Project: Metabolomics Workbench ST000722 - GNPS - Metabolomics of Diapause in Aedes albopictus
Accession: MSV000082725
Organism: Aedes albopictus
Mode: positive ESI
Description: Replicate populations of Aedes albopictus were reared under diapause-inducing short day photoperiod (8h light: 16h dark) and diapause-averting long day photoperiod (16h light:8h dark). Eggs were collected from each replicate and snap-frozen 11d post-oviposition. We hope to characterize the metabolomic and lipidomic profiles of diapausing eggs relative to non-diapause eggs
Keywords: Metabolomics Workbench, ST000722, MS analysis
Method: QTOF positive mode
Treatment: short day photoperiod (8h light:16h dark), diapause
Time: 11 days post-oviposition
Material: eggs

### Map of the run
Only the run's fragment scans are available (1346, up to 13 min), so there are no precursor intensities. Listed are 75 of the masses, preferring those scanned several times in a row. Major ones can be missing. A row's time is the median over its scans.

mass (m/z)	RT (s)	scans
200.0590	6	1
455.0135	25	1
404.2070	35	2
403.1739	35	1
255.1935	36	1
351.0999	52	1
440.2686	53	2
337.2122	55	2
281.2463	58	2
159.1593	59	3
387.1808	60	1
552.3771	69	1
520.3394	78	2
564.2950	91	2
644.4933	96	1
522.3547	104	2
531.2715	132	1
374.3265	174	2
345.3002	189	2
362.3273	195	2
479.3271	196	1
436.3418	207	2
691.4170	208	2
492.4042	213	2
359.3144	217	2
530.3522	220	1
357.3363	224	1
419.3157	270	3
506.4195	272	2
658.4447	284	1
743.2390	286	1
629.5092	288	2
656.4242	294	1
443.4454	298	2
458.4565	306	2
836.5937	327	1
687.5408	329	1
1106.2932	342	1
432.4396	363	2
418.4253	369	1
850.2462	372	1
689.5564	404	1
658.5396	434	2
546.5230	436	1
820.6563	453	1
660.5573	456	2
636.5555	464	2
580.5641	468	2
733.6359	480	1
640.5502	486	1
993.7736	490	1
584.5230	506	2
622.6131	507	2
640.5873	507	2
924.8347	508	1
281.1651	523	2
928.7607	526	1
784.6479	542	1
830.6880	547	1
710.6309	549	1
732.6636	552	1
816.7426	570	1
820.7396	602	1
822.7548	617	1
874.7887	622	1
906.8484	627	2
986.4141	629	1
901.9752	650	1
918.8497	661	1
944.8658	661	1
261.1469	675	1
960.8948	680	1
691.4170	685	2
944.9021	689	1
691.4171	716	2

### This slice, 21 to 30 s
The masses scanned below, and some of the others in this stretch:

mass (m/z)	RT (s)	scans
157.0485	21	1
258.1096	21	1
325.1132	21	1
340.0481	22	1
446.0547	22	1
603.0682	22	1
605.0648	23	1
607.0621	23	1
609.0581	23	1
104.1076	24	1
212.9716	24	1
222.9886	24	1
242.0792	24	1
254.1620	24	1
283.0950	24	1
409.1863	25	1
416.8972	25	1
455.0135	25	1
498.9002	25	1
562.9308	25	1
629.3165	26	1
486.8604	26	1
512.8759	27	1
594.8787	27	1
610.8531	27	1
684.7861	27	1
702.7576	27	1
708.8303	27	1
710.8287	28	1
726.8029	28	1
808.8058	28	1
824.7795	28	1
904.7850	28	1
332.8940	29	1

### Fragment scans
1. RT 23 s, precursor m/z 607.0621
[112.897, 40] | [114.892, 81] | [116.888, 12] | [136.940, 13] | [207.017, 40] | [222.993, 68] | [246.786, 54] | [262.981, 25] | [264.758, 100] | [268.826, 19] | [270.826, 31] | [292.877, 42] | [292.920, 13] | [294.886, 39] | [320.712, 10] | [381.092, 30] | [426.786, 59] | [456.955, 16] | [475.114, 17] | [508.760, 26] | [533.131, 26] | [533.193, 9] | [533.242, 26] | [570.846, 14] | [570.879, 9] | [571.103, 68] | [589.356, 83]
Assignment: Likely inorganic or metal-containing ion. This scan alone may not settle the call.

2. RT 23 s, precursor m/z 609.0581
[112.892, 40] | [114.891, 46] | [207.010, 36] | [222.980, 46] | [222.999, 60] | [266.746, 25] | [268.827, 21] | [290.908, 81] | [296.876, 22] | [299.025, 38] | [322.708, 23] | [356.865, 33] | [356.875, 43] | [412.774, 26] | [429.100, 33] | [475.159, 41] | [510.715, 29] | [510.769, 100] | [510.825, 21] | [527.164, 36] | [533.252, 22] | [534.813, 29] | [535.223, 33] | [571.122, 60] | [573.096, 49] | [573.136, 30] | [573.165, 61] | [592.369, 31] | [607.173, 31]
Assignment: Likely inorganic or metal-containing ion. This scan alone may not settle the call.

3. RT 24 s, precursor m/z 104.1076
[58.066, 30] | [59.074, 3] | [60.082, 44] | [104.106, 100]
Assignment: Ion formula C5H14NO+; adduct and structure open. This scan alone may not settle the call.

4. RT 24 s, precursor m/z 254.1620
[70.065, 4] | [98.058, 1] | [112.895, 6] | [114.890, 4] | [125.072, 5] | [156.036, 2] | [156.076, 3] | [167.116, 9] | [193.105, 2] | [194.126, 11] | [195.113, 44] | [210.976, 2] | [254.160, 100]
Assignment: Ion formula probably C11H20N5O2+. This spectrum alone may not be enough to confirm it.
Peak assignments:
254.160: C11H20N5O2+ precursor
195.113: C10H15N2O2+ (loss of CH5N3)
167.116: C7H13N5+•
156.076: C6H10N3O2+ (loss of C5H10N2)
70.065: C4H8N+ (loss of C7H12N4O2)
Candidates for C11H19N5O2 [M+H]+, with the chance of each:
Verpacamide A, NC(N)=NCCCC1NC(=O)C2CCCN2C1=O (30%)
other (70%)

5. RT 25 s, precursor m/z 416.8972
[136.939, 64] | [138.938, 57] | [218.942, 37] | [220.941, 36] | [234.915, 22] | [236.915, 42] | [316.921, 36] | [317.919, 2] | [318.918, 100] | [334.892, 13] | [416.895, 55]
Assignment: Likely inorganic or metal-containing ion.

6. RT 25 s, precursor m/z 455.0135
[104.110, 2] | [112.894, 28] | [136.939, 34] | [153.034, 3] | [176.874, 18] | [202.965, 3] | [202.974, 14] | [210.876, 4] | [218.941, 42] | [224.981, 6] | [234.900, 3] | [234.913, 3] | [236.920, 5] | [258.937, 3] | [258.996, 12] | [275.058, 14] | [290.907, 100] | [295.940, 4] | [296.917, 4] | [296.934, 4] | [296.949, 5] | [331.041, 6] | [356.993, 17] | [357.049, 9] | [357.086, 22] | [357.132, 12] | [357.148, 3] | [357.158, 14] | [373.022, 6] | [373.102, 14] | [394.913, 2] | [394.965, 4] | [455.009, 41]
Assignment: Ion formula probably C18H16ClN2O6S2+.

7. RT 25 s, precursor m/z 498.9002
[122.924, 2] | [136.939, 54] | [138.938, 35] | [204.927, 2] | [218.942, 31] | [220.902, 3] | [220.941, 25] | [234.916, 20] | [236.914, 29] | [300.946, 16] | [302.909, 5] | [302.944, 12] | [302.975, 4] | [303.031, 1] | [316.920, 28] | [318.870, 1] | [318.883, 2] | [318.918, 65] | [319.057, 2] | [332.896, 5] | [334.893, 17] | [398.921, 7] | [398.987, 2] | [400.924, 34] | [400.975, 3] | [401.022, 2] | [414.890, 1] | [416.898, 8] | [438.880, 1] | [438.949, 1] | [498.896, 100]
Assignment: Likely salt cluster ion.

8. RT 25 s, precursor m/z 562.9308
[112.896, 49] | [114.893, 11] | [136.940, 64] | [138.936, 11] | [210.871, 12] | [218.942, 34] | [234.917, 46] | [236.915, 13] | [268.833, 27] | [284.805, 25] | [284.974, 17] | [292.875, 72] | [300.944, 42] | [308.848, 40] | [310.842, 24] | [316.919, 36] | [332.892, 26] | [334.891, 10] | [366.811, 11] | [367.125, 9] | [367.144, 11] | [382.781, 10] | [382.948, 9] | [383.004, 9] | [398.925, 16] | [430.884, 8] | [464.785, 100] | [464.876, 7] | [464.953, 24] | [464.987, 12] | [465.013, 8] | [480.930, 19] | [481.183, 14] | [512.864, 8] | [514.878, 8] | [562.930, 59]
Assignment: Likely inorganic or metal-containing ion.

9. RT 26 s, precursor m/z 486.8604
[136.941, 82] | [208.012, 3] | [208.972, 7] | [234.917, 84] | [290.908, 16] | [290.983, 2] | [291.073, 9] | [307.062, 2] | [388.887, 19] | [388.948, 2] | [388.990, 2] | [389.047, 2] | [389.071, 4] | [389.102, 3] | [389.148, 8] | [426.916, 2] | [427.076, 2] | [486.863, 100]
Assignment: Likely inorganic or metal-containing ion.

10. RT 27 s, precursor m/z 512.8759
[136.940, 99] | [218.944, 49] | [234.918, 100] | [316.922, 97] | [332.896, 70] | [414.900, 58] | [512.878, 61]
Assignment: Likely inorganic or metal-containing ion.

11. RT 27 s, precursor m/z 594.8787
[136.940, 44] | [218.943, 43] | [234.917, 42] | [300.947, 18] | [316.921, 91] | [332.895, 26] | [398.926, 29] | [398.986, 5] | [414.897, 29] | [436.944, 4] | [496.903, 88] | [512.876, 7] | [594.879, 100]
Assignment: Likely inorganic or metal-containing ion.

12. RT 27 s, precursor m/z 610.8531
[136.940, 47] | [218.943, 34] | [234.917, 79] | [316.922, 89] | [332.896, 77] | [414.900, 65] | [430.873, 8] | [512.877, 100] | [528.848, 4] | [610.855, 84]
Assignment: Likely inorganic or metal-containing ion.

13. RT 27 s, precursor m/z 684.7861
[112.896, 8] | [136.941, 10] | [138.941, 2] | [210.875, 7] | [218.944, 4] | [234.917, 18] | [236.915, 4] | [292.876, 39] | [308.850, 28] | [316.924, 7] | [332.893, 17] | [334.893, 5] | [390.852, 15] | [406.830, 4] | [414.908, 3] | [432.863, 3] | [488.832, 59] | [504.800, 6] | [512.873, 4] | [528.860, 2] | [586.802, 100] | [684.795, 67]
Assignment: Likely inorganic or metal-containing ion.

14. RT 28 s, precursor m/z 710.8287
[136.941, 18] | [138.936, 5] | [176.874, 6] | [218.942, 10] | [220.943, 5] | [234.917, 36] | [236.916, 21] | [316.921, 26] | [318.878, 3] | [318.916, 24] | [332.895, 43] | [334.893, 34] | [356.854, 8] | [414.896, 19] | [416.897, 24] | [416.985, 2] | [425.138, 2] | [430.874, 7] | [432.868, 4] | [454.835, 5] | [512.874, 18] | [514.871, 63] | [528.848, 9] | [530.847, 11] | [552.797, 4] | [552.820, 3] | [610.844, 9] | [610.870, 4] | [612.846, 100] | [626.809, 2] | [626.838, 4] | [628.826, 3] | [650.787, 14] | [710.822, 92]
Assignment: Probably not a sample metabolite as such: salt cluster ion, C9H13O20PNa7K2+.

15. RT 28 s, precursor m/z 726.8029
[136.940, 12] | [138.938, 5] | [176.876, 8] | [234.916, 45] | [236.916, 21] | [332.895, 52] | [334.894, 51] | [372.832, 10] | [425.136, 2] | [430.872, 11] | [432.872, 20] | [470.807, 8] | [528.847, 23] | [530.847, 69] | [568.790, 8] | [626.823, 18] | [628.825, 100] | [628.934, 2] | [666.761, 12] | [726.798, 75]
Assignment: Probably not a sample metabolite as such: salt cluster ion, C7H13O22P2Na6K2+.

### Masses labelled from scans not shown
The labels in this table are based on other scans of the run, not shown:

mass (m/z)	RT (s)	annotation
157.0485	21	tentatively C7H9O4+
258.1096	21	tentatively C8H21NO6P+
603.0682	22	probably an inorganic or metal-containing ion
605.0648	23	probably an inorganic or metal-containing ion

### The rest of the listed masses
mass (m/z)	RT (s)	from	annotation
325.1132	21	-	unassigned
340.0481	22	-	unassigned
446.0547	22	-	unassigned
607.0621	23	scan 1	probably an inorganic or metal-containing ion
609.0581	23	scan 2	probably an inorganic or metal-containing ion
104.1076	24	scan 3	probably C5H14NO+
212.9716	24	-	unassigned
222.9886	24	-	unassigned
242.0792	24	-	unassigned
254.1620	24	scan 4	tentatively C11H20N5O2+
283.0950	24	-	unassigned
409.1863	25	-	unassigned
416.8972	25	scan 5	probably an inorganic or metal-containing ion
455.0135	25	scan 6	tentatively C18H16ClN2O6S2+
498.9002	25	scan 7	probably a salt cluster ion
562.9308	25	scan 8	probably an inorganic or metal-containing ion
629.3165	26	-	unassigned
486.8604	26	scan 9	probably an inorganic or metal-containing ion
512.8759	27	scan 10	probably an inorganic or metal-containing ion
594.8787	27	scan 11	probably an inorganic or metal-containing ion
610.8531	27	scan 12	probably an inorganic or metal-containing ion
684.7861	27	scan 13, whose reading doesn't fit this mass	unassigned
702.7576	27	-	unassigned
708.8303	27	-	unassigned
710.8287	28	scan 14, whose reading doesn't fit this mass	unassigned
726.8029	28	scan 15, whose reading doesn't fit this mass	unassigned
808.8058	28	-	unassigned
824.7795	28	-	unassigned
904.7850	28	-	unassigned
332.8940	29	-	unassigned